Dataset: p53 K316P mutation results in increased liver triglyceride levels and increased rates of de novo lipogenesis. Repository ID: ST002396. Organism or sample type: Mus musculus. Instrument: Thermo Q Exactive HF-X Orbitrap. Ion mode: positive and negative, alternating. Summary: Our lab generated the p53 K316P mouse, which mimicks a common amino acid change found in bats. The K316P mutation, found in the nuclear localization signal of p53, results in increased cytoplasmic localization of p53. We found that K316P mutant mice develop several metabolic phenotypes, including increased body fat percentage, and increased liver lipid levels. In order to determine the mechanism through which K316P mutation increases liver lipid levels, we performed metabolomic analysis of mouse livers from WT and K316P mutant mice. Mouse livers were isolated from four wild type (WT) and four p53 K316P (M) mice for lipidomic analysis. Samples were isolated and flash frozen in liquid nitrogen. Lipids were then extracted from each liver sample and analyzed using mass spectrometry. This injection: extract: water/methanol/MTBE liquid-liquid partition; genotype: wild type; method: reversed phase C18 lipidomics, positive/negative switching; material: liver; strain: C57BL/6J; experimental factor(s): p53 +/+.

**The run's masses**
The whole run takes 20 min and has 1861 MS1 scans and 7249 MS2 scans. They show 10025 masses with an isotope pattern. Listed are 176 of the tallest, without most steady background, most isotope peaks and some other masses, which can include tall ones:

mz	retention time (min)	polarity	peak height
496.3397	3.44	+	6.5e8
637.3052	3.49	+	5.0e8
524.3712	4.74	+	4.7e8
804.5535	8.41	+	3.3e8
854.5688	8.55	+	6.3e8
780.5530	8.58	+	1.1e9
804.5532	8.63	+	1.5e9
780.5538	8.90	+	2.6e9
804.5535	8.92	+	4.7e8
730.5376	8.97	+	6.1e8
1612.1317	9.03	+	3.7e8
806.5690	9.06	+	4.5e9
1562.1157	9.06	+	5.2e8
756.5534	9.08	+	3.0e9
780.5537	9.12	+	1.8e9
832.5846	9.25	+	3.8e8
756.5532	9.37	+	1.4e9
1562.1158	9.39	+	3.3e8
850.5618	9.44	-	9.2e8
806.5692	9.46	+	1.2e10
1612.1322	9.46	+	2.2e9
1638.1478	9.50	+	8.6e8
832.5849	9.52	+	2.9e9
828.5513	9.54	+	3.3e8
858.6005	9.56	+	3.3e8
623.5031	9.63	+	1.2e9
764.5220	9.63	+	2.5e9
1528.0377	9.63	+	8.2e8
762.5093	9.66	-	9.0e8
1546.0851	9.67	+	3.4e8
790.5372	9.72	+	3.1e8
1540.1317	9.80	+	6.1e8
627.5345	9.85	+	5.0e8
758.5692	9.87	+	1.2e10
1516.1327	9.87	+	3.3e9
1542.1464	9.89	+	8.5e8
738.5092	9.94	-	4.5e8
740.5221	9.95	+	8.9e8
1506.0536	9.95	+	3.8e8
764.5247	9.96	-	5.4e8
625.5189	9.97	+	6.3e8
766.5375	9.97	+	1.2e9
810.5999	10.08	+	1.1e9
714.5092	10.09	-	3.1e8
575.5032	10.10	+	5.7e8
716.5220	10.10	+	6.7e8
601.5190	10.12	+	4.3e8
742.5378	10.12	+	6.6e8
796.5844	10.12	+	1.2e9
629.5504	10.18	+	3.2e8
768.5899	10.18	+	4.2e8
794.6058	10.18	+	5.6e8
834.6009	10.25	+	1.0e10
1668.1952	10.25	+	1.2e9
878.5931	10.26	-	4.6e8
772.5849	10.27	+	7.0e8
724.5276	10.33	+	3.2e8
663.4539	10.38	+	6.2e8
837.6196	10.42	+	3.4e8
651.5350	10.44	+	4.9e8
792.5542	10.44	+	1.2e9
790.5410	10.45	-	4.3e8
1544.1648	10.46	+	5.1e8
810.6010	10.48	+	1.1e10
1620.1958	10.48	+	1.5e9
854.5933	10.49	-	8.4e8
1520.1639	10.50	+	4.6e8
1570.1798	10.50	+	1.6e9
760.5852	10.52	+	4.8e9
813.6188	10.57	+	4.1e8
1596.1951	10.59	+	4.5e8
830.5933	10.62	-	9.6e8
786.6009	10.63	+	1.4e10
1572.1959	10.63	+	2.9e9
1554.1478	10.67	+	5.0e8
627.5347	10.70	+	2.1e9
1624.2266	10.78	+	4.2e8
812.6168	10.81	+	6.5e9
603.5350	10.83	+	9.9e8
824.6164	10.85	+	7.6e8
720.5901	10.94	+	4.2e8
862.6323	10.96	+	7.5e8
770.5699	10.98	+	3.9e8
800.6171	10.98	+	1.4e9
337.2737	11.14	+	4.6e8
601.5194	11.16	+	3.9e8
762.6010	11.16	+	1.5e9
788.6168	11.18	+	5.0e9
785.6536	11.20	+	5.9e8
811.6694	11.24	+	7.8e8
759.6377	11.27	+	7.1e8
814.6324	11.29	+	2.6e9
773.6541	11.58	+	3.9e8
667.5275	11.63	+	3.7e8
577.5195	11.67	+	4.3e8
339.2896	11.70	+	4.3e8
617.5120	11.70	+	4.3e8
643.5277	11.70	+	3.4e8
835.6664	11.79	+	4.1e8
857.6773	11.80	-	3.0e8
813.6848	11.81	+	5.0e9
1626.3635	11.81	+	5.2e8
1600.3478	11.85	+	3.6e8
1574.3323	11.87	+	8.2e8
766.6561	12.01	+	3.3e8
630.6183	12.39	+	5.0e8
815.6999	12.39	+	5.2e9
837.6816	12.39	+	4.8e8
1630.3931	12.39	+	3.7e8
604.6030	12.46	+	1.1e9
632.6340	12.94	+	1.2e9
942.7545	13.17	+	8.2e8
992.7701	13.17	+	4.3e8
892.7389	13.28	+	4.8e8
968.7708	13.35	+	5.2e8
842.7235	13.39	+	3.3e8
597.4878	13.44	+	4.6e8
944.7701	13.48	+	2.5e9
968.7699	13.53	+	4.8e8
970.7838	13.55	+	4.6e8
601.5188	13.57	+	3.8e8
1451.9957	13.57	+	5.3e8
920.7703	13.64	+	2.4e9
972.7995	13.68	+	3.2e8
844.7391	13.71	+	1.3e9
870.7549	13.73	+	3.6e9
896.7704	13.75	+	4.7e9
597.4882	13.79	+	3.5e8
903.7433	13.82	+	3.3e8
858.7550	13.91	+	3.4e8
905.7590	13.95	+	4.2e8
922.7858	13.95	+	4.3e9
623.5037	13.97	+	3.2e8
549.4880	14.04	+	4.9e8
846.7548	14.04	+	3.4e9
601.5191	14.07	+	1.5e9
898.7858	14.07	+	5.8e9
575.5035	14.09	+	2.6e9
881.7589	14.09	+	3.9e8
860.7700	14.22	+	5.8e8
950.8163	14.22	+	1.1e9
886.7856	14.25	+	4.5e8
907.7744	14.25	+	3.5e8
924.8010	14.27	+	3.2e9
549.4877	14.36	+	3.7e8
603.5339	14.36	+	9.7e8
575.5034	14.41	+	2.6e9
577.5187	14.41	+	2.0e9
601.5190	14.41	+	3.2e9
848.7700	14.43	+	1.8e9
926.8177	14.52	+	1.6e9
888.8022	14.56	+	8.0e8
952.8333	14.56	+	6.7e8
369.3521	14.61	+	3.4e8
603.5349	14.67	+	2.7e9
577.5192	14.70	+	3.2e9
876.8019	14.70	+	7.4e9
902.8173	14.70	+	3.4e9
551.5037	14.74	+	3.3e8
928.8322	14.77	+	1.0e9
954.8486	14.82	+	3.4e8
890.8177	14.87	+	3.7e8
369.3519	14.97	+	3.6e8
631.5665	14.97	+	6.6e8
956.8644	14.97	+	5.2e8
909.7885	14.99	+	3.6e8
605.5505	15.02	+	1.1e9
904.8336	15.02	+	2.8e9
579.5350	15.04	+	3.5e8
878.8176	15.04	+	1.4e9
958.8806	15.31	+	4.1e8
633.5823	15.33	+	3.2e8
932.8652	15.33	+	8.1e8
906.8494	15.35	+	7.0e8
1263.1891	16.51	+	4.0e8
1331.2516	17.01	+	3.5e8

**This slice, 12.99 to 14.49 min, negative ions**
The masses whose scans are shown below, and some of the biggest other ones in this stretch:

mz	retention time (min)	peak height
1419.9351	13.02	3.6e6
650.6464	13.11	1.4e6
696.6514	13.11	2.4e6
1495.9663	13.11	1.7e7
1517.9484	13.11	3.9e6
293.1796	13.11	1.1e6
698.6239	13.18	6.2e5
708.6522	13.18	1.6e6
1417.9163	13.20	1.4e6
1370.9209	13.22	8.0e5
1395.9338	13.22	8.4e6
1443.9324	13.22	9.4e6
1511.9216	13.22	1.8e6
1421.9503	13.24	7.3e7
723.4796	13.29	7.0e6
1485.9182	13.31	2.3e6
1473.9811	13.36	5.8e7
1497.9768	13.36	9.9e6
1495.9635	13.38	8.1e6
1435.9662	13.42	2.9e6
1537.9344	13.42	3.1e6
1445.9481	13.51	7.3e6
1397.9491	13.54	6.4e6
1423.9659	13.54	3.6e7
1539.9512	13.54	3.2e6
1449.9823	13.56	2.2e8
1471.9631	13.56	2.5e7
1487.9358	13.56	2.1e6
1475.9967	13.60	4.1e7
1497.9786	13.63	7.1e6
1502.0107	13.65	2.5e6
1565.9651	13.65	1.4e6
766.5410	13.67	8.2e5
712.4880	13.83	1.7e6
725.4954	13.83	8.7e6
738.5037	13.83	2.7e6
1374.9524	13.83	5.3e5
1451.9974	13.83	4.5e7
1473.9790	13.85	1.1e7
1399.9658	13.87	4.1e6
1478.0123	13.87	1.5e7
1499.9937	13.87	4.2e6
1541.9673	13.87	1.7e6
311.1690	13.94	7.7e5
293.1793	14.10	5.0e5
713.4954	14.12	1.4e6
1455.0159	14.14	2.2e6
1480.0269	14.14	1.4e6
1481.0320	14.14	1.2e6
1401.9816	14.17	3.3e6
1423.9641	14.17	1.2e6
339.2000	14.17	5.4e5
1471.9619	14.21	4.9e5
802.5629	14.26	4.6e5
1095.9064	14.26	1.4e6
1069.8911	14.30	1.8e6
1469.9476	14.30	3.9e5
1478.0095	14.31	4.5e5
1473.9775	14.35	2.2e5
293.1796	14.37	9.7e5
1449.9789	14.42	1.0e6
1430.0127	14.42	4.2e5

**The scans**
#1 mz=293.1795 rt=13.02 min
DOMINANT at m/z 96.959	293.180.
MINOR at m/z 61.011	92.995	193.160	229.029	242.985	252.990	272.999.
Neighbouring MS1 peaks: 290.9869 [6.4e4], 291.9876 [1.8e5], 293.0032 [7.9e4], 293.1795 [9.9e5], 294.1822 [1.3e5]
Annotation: Ion C14H29O4S-, likely [M-H]- of C14H30O4S; structure open.

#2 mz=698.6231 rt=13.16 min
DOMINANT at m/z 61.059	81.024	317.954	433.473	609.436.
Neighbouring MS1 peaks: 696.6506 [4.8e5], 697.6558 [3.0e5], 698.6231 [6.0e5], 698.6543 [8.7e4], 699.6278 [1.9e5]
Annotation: Tentative composition C43H85ClNO3-. Another ion of the same compound would help confirm this. Much of the strong signal is not assigned to this ion.

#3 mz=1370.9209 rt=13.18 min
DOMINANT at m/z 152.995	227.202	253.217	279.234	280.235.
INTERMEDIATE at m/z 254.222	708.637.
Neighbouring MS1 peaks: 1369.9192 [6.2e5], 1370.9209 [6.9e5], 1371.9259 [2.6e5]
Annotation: Tentative composition C75H135O17P2-. The selected precursor is its M+1 isotope peak.

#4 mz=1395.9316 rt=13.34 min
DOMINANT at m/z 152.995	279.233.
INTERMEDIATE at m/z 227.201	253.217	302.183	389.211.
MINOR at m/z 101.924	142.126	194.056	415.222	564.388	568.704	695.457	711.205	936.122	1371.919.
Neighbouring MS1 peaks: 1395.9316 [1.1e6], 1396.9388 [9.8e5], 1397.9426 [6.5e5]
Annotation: Tentative composition C77H137O17P2-.
Assigned peaks:
  389.211: C19H34O6P-
  279.233: C18H31O2-
  253.217: C16H29O2-
  152.995: C3H6O5P-

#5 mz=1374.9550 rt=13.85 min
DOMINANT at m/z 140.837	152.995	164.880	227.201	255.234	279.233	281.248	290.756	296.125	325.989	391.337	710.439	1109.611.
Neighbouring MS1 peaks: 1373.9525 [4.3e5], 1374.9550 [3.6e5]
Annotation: Tentative composition C75H139O17P2-. The selected precursor is its M+1 isotope peak.

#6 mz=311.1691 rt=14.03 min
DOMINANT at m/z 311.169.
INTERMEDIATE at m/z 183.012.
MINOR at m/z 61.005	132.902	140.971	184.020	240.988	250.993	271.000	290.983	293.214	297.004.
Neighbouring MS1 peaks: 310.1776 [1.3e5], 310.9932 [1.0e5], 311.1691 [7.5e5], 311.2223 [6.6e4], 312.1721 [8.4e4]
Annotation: Ion C17H27O3S-, likely [M-H]- of C17H28O3S; structure open.

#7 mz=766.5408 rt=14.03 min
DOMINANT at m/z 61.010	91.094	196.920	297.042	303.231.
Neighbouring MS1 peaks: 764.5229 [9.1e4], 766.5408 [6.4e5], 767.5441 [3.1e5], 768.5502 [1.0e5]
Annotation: Tentative composition C43H77NO8P-. Much of the strong signal is not assigned to this ion.

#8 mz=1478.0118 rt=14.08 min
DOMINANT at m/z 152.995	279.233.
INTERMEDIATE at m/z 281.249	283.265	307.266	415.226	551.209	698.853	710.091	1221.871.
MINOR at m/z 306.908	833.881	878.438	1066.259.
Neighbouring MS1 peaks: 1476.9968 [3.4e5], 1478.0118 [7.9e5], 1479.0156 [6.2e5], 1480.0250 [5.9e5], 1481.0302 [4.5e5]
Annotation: Tentative composition C83H147O17P2-.
Assigned peaks:
  415.226: C21H36O6P-
  307.266: C20H35O2-
  283.265: C18H35O2-
  281.249: C18H33O2-
  279.233: C18H31O2-

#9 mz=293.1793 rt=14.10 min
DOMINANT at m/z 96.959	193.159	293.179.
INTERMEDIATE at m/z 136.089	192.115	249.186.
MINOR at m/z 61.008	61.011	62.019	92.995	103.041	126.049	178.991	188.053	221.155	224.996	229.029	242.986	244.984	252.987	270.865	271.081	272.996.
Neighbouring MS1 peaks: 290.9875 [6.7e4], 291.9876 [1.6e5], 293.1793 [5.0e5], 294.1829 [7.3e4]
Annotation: Ion C14H29O4S-, likely [M-H]- of C14H30O4S; structure open.

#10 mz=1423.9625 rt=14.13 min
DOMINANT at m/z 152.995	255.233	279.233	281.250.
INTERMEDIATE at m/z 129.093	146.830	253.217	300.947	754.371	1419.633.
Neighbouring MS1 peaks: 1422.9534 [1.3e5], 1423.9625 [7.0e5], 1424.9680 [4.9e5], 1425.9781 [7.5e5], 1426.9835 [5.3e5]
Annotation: Tentative composition C79H141O17P2-. This scan alone may not settle the call.

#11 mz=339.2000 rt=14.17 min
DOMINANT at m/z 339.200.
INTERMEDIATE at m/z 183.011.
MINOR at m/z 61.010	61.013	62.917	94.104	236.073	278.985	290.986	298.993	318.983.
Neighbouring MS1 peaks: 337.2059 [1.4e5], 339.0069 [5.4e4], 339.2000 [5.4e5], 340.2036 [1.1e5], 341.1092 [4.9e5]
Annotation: Ion C19H31O3S-, likely [M-H]- of C19H32O3S; structure open.

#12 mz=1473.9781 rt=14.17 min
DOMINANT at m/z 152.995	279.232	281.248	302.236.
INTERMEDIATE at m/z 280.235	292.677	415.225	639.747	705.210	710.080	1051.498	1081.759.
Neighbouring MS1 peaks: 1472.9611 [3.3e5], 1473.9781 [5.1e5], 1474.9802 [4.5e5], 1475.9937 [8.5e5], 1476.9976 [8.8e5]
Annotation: Tentative composition C81H144NaO17P2-. Likely class: Glycerophospholipids. Another ion of the same compound would help confirm this.
Assigned peaks:
  1051.498: C51H82NaO17P2-
  281.248: C18H33O2-
  279.232: C16H32NaO2-

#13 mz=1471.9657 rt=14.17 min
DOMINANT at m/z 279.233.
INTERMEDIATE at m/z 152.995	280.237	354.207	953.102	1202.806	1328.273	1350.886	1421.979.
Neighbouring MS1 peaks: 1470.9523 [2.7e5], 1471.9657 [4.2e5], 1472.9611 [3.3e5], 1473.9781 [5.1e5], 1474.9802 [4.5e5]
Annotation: Tentative composition C81H142NaO17P2-. Likely class: Glycerophospholipids. Another ion of the same compound would help confirm this.
Assigned peaks:
  354.207: C19H30O6-•
  152.995: CH7NaO5P-

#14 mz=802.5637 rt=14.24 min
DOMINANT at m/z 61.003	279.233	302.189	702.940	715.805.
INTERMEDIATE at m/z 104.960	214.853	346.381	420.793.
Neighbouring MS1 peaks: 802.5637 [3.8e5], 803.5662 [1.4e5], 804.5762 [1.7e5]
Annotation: Tentative composition C43H81NO10P-. This scan alone may not settle the call. Much of the strong signal is not assigned to this ion.

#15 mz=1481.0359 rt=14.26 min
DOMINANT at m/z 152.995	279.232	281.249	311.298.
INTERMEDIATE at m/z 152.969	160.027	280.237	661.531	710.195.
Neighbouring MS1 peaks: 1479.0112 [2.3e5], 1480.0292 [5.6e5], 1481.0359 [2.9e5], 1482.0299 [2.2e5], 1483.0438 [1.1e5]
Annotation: Tentative composition C83H149O17P2-. The selected precursor is its M+1 isotope peak.

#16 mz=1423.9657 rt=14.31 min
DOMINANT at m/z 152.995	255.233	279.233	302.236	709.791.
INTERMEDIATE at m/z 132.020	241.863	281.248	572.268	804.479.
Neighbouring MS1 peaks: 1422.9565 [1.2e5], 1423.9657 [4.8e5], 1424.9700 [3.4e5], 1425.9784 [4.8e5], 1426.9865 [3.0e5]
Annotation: Tentative composition C79H141O17P2-.

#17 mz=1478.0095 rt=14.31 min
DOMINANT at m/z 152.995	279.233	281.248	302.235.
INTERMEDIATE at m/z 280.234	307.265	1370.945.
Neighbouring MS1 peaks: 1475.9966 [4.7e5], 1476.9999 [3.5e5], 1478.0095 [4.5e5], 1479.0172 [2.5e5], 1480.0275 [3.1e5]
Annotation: Tentatively the lipid CL 74:7 (C83H148O17P2, [M-H]-). This scan alone may not settle the call.
Assigned peaks:
  1370.945: C79H136O14P2-•
  307.265: C20H35O2-
  281.248: C18H33O2-
  279.233: C18H31O2-

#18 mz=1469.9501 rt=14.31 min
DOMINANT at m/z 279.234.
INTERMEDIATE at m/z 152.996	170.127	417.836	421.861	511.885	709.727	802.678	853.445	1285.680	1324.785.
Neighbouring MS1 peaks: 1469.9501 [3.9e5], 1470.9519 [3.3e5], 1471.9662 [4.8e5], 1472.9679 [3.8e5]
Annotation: Tentative composition C83H139O17P2-.

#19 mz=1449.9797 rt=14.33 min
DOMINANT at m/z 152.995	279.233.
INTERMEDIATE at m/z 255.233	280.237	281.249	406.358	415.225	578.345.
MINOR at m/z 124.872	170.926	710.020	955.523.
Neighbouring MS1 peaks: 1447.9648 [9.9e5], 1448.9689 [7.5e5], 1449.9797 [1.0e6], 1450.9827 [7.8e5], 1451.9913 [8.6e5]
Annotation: Ion C81H143O17P2-, likely [M-H]- of C81H144O17P2; structure open. Likely class: Glycerophospholipids. This scan alone may not settle the call.
Assigned peaks:
  415.225: C21H36O6P-
  281.249: C18H33O2-
  279.233: C18H31O2-
  255.233: C16H31O2-
  170.926: CHO6P2-

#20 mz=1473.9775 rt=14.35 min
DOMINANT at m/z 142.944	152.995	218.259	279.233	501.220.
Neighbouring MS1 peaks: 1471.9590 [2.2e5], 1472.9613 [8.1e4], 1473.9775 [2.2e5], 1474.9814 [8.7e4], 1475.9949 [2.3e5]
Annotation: Tentative composition C81H144NaO17P2-. Likely class: Glycerophospholipids. Another ion of the same compound would help confirm this.
Assigned peaks:
  279.233: C18H31O2-
  152.995: CH7NaO5P-

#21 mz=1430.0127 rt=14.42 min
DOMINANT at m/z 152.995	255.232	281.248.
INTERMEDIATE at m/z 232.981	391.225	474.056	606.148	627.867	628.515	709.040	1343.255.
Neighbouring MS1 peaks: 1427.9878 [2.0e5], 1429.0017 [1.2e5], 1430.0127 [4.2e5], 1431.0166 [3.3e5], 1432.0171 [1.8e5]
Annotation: Tentative composition C79H147O17P2-. This scan alone may not settle the call.

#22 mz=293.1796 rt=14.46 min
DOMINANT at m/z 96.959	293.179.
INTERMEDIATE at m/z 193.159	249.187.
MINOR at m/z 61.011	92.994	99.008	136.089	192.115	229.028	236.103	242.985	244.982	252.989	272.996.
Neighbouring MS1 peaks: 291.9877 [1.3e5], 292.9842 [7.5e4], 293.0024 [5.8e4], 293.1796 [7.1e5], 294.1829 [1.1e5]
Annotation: Ion C14H29O4S-, likely [M-H]- of C14H30O4S; structure open.

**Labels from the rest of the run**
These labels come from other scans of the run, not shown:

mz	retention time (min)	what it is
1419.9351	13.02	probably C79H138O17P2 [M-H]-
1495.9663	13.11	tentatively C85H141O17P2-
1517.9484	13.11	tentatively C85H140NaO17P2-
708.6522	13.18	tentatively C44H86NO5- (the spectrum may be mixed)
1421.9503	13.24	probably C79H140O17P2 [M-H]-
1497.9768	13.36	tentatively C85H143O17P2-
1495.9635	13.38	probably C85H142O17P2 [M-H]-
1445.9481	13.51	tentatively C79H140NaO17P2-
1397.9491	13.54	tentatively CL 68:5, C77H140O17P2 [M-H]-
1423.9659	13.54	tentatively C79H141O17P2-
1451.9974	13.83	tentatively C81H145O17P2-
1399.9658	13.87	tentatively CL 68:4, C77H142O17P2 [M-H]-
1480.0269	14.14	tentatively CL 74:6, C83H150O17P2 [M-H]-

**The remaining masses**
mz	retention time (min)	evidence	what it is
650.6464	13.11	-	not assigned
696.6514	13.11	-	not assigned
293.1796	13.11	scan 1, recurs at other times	probably C14H30O4S [M-H]- (perhaps background, or a peak's tail)
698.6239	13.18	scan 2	tentatively C43H85ClNO3- (the spectrum may be mixed)
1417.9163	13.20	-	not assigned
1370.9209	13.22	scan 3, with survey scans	probably an isotope peak of 1369.9167
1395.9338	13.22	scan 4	tentatively C77H137O17P2-
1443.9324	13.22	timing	probably [M+Na-2H]- of the molecule that gives 1421.9503 (C79H140O17P2)
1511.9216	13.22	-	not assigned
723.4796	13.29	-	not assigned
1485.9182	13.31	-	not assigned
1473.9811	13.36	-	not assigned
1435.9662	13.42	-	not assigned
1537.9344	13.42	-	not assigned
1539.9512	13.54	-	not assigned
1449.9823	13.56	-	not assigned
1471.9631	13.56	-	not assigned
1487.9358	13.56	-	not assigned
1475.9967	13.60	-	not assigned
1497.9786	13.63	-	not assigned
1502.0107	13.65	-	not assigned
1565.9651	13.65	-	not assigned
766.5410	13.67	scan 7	tentatively C43H77NO8P- (the spectrum may be mixed)
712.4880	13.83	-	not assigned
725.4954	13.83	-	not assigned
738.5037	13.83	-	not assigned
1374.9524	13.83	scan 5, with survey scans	probably an isotope peak of 1373.9513
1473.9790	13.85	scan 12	tentatively C81H144NaO17P2-
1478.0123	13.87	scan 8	tentatively C83H147O17P2-
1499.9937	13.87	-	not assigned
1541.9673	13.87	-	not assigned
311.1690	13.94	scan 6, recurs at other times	probably C17H28O3S [M-H]- (perhaps background, or a peak's tail)
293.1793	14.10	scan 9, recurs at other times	probably C14H30O4S [M-H]- (perhaps background, or a peak's tail)
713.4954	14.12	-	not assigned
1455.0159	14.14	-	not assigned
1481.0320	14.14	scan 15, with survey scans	probably an isotope peak of 1480.0269
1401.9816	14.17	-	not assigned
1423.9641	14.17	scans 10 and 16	tentatively C79H141O17P2-
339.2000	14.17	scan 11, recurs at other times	probably C19H32O3S [M-H]- (perhaps background, or a peak's tail)
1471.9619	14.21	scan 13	tentatively C81H142NaO17P2-
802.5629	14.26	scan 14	tentatively C43H81NO10P- (the spectrum may be mixed)
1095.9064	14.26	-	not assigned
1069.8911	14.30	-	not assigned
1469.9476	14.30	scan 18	tentatively C83H139O17P2-
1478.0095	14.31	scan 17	tentatively CL 74:7, C83H148O17P2 [M-H]-
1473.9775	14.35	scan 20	tentatively C81H144NaO17P2-
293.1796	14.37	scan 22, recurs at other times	probably C14H30O4S [M-H]- (perhaps background, or a peak's tail)
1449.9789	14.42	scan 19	probably C81H144O17P2 [M-H]-
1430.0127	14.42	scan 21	tentatively C79H147O17P2-

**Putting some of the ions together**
- At 13.24 min, 2 masses probably come from one molecule, C79H140O17P2: 1421.9503 [M-H]- and 1443.9324 [M+Na-2H]-.